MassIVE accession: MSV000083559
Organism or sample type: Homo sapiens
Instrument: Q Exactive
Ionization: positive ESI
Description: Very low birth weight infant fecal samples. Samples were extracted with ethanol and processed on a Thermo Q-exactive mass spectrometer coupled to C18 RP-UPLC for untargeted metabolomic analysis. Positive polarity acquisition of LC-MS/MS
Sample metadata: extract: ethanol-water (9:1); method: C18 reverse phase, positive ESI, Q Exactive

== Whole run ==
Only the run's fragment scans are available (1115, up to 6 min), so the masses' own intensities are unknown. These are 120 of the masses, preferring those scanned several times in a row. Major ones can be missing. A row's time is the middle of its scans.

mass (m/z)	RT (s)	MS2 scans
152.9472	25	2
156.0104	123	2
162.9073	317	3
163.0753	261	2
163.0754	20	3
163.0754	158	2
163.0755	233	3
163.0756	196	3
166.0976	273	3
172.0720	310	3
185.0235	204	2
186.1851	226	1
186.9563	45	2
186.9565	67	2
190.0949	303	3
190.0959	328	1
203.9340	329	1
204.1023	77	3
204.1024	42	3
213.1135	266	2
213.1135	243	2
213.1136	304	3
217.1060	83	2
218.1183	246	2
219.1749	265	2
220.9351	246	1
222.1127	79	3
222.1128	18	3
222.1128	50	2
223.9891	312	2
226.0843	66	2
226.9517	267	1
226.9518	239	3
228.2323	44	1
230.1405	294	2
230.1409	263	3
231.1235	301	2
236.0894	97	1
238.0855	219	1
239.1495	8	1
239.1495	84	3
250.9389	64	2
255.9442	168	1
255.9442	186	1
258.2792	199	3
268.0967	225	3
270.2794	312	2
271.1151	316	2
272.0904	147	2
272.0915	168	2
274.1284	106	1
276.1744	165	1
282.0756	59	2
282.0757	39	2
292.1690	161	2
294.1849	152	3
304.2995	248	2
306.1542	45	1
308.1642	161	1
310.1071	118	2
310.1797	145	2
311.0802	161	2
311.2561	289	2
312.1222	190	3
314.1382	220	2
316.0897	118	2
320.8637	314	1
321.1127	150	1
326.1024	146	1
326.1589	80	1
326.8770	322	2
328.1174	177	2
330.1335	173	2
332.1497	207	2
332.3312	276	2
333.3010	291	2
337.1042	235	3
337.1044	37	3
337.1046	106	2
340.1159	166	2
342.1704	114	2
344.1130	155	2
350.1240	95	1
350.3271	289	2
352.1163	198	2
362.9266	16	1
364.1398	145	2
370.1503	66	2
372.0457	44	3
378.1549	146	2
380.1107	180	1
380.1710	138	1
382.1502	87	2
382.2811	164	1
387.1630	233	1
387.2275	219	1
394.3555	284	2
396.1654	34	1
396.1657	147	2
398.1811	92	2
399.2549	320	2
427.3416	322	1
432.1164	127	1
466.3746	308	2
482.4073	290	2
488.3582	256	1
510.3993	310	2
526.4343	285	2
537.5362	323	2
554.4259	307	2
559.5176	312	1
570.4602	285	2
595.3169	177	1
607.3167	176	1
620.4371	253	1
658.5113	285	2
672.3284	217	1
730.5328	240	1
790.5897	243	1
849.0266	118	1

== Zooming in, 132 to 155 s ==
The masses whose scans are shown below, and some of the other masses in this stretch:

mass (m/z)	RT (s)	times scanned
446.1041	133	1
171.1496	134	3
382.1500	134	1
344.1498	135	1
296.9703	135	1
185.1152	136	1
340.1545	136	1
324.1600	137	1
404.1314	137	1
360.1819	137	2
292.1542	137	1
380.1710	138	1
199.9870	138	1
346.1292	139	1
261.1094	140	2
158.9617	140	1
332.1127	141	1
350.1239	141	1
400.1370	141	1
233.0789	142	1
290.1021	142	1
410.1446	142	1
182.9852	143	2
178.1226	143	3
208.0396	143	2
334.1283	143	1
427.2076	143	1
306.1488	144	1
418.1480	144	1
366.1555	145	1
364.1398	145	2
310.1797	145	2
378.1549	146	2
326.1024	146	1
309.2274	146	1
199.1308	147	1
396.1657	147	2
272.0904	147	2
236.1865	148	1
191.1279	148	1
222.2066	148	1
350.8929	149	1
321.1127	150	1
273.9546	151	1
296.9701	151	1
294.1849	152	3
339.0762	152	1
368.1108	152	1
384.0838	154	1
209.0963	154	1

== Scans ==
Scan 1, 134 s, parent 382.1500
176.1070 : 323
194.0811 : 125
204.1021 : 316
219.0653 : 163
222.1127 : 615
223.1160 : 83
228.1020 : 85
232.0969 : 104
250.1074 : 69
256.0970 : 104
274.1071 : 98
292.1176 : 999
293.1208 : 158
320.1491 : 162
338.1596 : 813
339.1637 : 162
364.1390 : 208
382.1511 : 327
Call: Ion C18H24NO8+, likely [M+H]+ of C18H23NO8; structure open. Estimated probability 0.87.
Fragment ions:
  176.1070: C11H14NO+
  194.0811: C10H12NO3+
  204.1021: C12H14NO2+
  219.0653: C12H11O4+
  222.1127: C12H16NO3+
  228.1020: C14H14NO2+
  232.0969: C13H14NO3+
  250.1074: C13H16NO4+
  256.0970: C15H14NO3+
  274.1071: C15H16NO4+
  292.1176: C15H18NO5+ (C3H6O3 lost)
  320.1491: C17H22NO5+ (CH2O3 lost)
  338.1596: C17H24NO6+ (CO2 lost)
  364.1390: C18H22NO7+ (H2O lost)
  382.1511: precursor

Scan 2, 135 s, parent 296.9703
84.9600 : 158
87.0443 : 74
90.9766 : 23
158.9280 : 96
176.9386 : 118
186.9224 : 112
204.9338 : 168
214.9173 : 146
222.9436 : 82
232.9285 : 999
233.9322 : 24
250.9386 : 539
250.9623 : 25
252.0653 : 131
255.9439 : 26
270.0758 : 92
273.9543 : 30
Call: Reads as inorganic or metal-containing ion. Estimated probability 0.80.

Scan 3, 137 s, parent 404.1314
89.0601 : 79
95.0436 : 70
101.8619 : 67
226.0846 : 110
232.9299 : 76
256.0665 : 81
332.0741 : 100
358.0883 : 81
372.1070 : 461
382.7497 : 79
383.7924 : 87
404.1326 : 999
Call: Elutes with scan 1, and the two masses fit one molecule, C18H23NO8, as [M+H]+ there and [M+Na]+ here. That would make the ion C18H23NNaO8+.
Fragment ions:
  89.0601: C4H9O2+
  226.0846: C12H13NNaO2+
  332.0741: C14H15NNaO7+ (C4H8O lost)
  358.0883: C16H17NNaO7+ (C2H6O lost)
  372.1070: C17H19NNaO7+ (CH4O lost)
  404.1326: precursor

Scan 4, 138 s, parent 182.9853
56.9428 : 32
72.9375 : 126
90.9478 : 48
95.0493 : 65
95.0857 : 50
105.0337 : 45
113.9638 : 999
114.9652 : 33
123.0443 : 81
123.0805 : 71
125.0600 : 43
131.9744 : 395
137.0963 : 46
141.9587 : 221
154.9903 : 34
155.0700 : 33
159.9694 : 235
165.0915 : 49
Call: Reads as inorganic or metal-containing ion. Estimated probability 0.80.

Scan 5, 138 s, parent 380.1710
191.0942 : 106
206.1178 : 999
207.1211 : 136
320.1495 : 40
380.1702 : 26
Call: Ion C19H26NO7+, likely [M+H]+ of C19H25NO7; structure open. Estimated probability 0.77.
Fragment ions:
  191.0942: C11H13NO2+•
  206.1178: C12H16NO2+
  320.1495: C17H22NO5+ (C2H4O2 lost)
  380.1702: precursor

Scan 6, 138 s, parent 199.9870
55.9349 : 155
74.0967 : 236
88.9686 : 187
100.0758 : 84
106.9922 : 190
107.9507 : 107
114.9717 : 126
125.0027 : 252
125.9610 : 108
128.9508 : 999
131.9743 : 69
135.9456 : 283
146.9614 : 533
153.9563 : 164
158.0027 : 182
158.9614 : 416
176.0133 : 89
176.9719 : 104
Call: Reads as inorganic or metal-containing ion. Estimated probability 0.80.

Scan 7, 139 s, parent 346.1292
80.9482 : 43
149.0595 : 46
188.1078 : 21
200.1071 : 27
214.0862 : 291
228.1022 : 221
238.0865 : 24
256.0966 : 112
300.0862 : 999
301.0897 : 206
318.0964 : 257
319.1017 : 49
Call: Ion C18H20NO6+, likely [M+H]+ of C18H19NO6; structure open. A better scan would help confirm this. Estimated probability 0.73.
Fragment ions:
  149.0595: C9H9O2+
  214.0862: C13H12NO2+
  228.1022: C14H14NO2+
  256.0966: C15H14NO3+ (C3H6O3 lost)
  300.0862: C16H14NO5+ (C2H6O lost)
  318.0964: C16H16NO6+ (C2H4 lost)

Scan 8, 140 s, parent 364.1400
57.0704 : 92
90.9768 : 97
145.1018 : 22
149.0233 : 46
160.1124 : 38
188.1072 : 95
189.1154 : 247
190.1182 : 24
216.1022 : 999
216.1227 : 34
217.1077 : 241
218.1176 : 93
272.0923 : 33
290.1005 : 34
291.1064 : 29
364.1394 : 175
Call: Ion formula probably C18H22NO7+. A better scan would help confirm this. Estimated probability 0.83.
Fragment ions:
  57.0704: C4H9+
  149.0233: C8H5O3+
  188.1072: C12H14NO+
  189.1154: C12H15NO+•
  216.1022: C13H14NO2+
  218.1176: C13H16NO2+
  364.1394: precursor

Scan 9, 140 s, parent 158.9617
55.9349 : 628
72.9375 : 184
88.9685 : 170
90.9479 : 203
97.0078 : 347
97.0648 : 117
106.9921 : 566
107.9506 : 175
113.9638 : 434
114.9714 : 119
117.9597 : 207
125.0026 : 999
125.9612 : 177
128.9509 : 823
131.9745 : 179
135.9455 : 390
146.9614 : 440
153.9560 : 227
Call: Reads as salt cluster ion. Estimated probability 0.80.

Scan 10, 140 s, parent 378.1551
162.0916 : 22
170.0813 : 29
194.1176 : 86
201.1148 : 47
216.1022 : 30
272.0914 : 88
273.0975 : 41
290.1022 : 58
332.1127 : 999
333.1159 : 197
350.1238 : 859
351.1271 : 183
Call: Ion formula probably C19H24NO7+. Estimated probability 0.75.
Fragment ions:
  194.1176: C11H16NO2+
  272.0914: C15H14NO4+
  290.1022: C15H16NO5+ (C4H8O2 lost)
  332.1127: C17H18NO6+ (C2H6O lost)
  350.1238: C17H20NO7+ (C2H4 lost)

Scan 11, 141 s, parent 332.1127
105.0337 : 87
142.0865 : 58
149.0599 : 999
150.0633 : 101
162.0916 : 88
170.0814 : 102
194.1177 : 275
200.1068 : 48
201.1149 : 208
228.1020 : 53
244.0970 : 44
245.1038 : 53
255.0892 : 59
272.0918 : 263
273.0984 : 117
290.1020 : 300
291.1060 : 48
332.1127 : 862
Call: Precursor loses C2H2O to 290.1020, C2H4O2 to 272.0918. Tentative formulas, best first: C17H18NO6+, score 0.89. Top candidate: [M+H]+ of C17H17NO6. Under C17H18NO6+: fragments: 290.1020 C15H16NO5+, 272.0918 C15H14NO4+, 244.0970 C14H14NO3+, 228.1020 C14H14NO2+, 200.1068 C13H14NO+, 170.0814 C8H12NO3+, 162.0916 C10H12NO+, 149.0599 C9H9O2+, 142.0865 C7H12NO2+, 105.0337 C7H5O+.

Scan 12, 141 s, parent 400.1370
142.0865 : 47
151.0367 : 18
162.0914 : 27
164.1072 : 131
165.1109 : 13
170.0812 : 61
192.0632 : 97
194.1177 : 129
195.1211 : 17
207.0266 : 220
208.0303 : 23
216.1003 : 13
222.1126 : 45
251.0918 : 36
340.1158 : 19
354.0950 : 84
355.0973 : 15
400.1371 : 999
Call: Ion formula probably C19H23NNaO7+. This ion alone may not settle the call. Estimated probability 0.74.
Fragment ions:
  142.0865: C7H12NO2+
  151.0367: C6H8NaO3+
  162.0914: C10H12NO+
  164.1072: C10H14NO+
  170.0812: C8H12NO3+
  192.0632: C8H11NNaO3+
  194.1177: C11H16NO2+
  207.0266: C8H8NaO5+
  216.1003: C11H15NNaO2+
  222.1126: C12H16NO3+
  251.0918: C13H15O5+
  340.1158: C17H19NNaO5+ (C2H4O2 lost)
  354.0950: C17H17NNaO6+ (C2H6O lost)
  400.1371: precursor

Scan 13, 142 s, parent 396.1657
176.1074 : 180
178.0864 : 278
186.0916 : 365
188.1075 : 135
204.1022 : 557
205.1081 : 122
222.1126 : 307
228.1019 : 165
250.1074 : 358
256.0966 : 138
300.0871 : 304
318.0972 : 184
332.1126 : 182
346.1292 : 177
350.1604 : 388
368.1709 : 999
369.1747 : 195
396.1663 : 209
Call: Ion C19H26NO8+, likely [M+H]+ of C19H25NO8; structure open. Estimated probability 0.89.
Fragment ions:
  176.1074: C11H14NO+
  178.0864: C10H12NO2+
  186.0916: C12H12NO+
  188.1075: C12H14NO+
  204.1022: C12H14NO2+
  222.1126: C12H16NO3+
  228.1019: C14H14NO2+
  250.1074: C13H16NO4+
  300.0871: C16H14NO5+
  318.0972: C16H16NO6+
  332.1126: C17H18NO6+
  346.1292: C18H20NO6+
  350.1604: C18H24NO6+ (CH2O2 lost)
  368.1709: C18H26NO7+ (CO lost)
  396.1663: precursor

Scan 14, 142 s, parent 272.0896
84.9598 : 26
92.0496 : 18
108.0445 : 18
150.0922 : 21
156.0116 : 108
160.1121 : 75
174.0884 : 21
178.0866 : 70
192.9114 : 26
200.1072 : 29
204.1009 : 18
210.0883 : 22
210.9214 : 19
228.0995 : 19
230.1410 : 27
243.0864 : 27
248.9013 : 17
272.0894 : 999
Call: Ion C13H15NNaO4+, likely [M+Na]+ of C13H15NO4; structure open. Estimated probability 0.81.
Fragment ions:
  92.0496: C6H6N+
  108.0445: C6H6NO+
  150.0922: C9H12NO+
  160.1121: C11H14N+
  174.0884: C9H13NNaO+ (C4H2O3 lost)
  178.0866: C10H12NO2+ (C3H3NaO2 lost)
  210.0883: C12H13NNaO+ (CH2O3 lost)
  228.0995: C12H15NNaO2+ (CO2 lost)
  243.0864: C12H14NNaO3+•
  272.0894: precursor

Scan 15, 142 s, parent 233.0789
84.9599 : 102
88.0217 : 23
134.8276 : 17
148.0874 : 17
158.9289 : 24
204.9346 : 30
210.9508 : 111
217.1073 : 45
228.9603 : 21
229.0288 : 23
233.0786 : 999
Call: Ion formula probably C11H14NaO4+.

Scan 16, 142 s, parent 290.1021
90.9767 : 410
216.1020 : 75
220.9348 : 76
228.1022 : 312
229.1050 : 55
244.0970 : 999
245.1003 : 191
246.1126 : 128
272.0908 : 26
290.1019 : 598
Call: Precursor loses CO2 to 246.1126, CH2O2 to 244.0970.

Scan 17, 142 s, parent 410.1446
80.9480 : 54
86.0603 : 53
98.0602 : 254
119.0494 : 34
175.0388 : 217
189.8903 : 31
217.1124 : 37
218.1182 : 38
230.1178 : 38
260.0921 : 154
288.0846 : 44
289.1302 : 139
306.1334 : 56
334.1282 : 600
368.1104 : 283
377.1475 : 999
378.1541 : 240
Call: Tentative formulas, best first: C19H24NO9+, score 0.62. Under C19H24NO9+: fragments: 334.1282 C17H20NO6+, 306.1334 C16H20NO5+, 260.0921 C14H14NO4+, 175.0388 C10H7O3+.

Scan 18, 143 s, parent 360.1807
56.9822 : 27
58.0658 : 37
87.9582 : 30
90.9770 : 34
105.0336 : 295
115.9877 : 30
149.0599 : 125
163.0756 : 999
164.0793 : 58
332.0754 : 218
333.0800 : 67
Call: Tentatively Di(propylene glycol) dibenzoate, CC(COCC(C)OC(=O)c1ccccc1)OC(=O)c1ccccc1 (C20H22O5, [M+NH4]+). Estimated probability 0.60. Class: Benzene and substituted derivatives.
Chance of each structure for C20H22O5 [M+NH4]+:
  Di(propylene glycol) dibenzoate, CC(COCC(C)OC(=O)c1ccccc1)OC(=O)c1ccccc1: 60%
  2-(2-benzoyloxypropoxy)propyl benzoate, CC(COC(=O)c1ccccc1)OCC(C)OC(=O)c1ccccc1: 14%
  2-(1-benzoyloxypropan-2-yloxy)propyl benzoate, CC(COC(=O)c1ccccc1)OC(C)COC(=O)c1ccccc1: 6%
  3-(3-benzoyloxypropoxy)propyl benzoate, O=C(OCCCOCCCOC(=O)c1ccccc1)c1ccccc1: 4%
  something else: 16%
Fragment ions:
  105.0336: C7H5O+
  149.0599: C9H9O2+
  163.0756: C10H11O2+

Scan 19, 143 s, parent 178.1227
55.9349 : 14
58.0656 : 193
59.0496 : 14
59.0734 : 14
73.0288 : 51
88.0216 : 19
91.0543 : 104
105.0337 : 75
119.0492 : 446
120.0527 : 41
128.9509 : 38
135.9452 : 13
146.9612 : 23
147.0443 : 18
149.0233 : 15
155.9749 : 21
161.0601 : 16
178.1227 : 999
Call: Likely trimethyl(phenacyl)azanium, C[N+](C)(C)CC(=O)c1ccccc1 (C11H16NO, [M]+). Estimated probability 0.77.
Chance of each structure for C11H16NO [M]+:
  trimethyl(phenacyl)azanium, C[N+](C)(C)CC(=O)c1ccccc1: 77%
  something else: 23%
Fragment ions:
  58.0656: C3H8N+ dimethyliminium
  91.0543: C7H7+ (C4H9NO lost)
  105.0337: C7H5O+ benzoyl
  119.0492: C8H7O+ (piece *CC(=O)c1ccccc1)
  178.1227: precursor

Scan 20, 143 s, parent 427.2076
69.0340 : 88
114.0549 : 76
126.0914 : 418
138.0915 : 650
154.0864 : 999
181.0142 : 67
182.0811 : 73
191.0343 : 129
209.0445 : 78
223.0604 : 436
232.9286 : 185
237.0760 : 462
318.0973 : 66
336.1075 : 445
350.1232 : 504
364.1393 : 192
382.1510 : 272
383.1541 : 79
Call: Precursor loses C2H7N to 382.1510. Fragments with one fitting formula: 114.0549 C5H8NO2+, 69.0340 C4H5O+. Tentative formulas, best first: C20H31N2O8+, score 0.10.

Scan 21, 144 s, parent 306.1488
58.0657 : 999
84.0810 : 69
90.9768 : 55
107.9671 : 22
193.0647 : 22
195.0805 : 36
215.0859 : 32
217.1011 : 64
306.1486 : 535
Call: Ion formula probably C20H20NO2+. Estimated probability 0.57.
Fragment ions:
  58.0657: C3H8N+
  84.0810: C5H10N+
  217.1011: C17H13+ (C3H7NO2 lost)
  306.1486: precursor

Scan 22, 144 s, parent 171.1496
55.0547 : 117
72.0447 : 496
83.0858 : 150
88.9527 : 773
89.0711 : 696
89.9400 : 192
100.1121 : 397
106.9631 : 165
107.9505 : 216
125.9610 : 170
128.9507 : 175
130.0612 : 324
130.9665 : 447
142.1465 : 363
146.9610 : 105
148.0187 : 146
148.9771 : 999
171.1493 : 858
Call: Ion C9H19N2O+, likely [M+H]+ of C9H18N2O; structure open. Some main peaks are unassigned, so the spectrum may be mixed.

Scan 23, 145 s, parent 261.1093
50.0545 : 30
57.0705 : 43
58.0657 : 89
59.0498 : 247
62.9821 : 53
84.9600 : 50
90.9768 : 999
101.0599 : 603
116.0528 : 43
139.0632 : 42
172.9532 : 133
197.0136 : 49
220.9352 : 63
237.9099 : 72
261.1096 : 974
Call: Composition C13H18NaO4+; not identified further. This ion alone may not settle the call.

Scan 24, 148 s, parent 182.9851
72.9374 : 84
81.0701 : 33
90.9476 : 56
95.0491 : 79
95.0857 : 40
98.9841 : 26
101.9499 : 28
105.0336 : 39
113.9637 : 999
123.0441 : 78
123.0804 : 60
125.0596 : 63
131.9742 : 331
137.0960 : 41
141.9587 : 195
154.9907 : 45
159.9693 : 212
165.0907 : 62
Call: Reads as inorganic or metal-containing ion. Estimated probability 0.80.

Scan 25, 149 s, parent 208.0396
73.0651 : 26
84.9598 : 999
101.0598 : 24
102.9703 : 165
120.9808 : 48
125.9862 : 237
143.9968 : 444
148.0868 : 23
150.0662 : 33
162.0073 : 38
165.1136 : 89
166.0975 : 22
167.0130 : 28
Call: Probably not a sample metabolite as such: calcium adduct ion, CaC7H10N3O2+. Estimated probability 0.80.

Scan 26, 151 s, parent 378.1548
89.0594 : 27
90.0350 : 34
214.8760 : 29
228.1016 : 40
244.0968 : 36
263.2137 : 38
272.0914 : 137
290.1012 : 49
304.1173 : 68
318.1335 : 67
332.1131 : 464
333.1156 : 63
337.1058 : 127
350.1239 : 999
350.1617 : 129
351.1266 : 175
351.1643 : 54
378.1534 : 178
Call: Elutes with scan 13, and the two masses fit one molecule, C19H25NO8, as [M+H]+ there and [M+H-H2O]+ here. So this ion is probably C19H24NO7+.
Fragment ions:
  272.0914: C15H14NO4+
  290.1012: C15H16NO5+ (C4H8O2 lost)
  304.1173: C16H18NO5+ (C3H6O2 lost)
  318.1335: C17H20NO5+ (C2H4O2 lost)
  332.1131: C17H18NO6+ (C2H6O lost)
  350.1239: C17H20NO7+ (C2H4 lost)
  350.1617: C18H24NO6+ (CO lost)
  378.1534: precursor

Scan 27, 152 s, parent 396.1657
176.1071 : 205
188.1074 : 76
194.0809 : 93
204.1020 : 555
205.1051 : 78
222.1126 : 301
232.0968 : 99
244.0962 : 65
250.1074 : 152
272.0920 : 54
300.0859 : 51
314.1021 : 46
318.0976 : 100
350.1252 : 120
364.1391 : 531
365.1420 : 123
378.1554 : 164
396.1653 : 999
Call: Ion formula probably C19H26NO8+. This ion alone may not settle the call. Estimated probability 0.65.
Fragment ions:
  176.1071: C11H14NO+
  188.1074: C12H14NO+
  194.0809: C10H12NO3+
  204.1020: C12H14NO2+
  222.1126: C12H16NO3+
  232.0968: C13H14NO3+
  244.0962: C14H14NO3+
  250.1074: C13H16NO4+
  300.0859: C16H14NO5+
  314.1021: C17H16NO5+
  318.0976: C16H16NO6+
  350.1252: C17H20NO7+ (C2H6O lost)
  364.1391: C18H22NO7+ (CH4O lost)
  378.1554: C19H24NO7+ (H2O lost)
  396.1653: precursor

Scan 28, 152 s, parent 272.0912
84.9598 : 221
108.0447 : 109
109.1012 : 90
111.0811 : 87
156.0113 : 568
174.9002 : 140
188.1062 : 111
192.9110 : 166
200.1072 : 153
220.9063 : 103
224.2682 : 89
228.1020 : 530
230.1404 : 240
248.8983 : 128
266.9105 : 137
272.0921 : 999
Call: Precursor loses CO2 to 228.1020. Fragments with one fitting formula: 111.0811 C7H11O+, 109.1012 C8H13+.

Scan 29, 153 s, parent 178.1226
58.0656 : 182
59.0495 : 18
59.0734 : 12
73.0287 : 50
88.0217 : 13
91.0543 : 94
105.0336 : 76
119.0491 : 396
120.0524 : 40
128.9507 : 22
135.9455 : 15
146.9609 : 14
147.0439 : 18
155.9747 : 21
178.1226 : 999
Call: Likely trimethyl(phenacyl)azanium, C[N+](C)(C)CC(=O)c1ccccc1 (C11H16NO, [M]+). Estimated probability 0.77.
Chance of each structure for C11H16NO [M]+:
  trimethyl(phenacyl)azanium, C[N+](C)(C)CC(=O)c1ccccc1: 77%
  something else: 23%
Fragment ions:
  58.0656: C3H8N+ dimethyliminium
  59.0495: C3H7O+
  91.0543: C7H7+ (C4H9NO lost)
  105.0336: C7H5O+ benzoyl
  119.0491: C8H7O+ (piece *CC(=O)c1ccccc1)
  178.1226: precursor

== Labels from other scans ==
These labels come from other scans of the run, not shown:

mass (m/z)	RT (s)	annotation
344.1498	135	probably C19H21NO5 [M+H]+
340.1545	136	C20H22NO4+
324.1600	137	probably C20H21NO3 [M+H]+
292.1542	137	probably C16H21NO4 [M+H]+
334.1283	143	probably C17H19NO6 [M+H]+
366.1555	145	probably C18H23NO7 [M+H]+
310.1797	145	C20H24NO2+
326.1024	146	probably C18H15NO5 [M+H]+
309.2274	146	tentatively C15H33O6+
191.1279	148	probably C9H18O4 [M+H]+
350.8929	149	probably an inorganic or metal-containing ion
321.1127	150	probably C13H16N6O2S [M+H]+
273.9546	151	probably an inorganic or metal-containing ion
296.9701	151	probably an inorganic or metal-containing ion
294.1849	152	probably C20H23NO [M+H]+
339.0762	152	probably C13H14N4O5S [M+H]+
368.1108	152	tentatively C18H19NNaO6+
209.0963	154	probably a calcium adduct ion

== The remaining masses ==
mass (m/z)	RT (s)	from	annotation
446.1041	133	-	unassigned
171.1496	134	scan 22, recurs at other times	probably C9H18N2O [M+H]+ (the spectrum may be mixed) (perhaps background, or a peak's tail)
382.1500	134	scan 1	probably C18H23NO8 [M+H]+
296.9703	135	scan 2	probably an inorganic or metal-containing ion
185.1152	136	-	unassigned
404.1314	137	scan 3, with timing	probably [M+Na]+ of the molecule that gives 382.1500 (C18H23NO8)
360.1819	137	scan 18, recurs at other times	tentatively Di(propylene glycol) dibenzoate, C20H22O5 [M+NH4]+, usually a lab contaminant (perhaps background, or a peak's tail)
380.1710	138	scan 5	probably C19H25NO7 [M+H]+
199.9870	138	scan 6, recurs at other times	probably an inorganic or metal-containing ion (perhaps background, or a peak's tail)
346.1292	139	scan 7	probably C18H19NO6 [M+H]+
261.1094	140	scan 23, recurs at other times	probably C13H18NaO4+ (perhaps background, or a peak's tail)
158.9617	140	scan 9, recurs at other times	probably a salt cluster ion (perhaps background, or a peak's tail)
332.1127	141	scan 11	unassigned
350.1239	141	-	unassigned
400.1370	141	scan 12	tentatively C19H23NNaO7+
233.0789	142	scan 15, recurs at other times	tentatively C11H14NaO4+ (perhaps background, or a peak's tail)
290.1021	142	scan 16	unassigned
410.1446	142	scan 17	unassigned
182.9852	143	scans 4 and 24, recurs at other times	probably an inorganic or metal-containing ion (perhaps background, or a peak's tail)
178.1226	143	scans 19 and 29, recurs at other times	likely trimethyl(phenacyl)azanium, C11H16NO [M]+ (perhaps background, or a peak's tail)
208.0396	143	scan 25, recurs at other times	probably a calcium adduct ion (perhaps background, or a peak's tail)
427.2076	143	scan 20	unassigned
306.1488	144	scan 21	tentatively C20H20NO2+
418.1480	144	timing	probably [M+Na]+ of the molecule that gives 396.1657 (C19H25NO8)
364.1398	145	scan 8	tentatively C18H22NO7+
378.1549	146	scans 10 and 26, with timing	probably [M+H-H2O]+ of the molecule that gives 396.1657 (C19H25NO8)
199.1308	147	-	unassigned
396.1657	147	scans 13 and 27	probably C19H25NO8 [M+H]+
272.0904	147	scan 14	probably C13H15NO4 [M+Na]+
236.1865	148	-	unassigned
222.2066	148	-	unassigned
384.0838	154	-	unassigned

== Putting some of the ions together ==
- At 134 s, 2 masses probably come from one molecule, C18H23NO8: 382.1500 [M+H]+ and 404.1314 [M+Na]+.
- At 147 s, 3 masses probably come from one molecule, C19H25NO8: 396.1657 [M+H]+, 418.1480 [M+Na]+ and 378.1549 [M+H-H2O]+.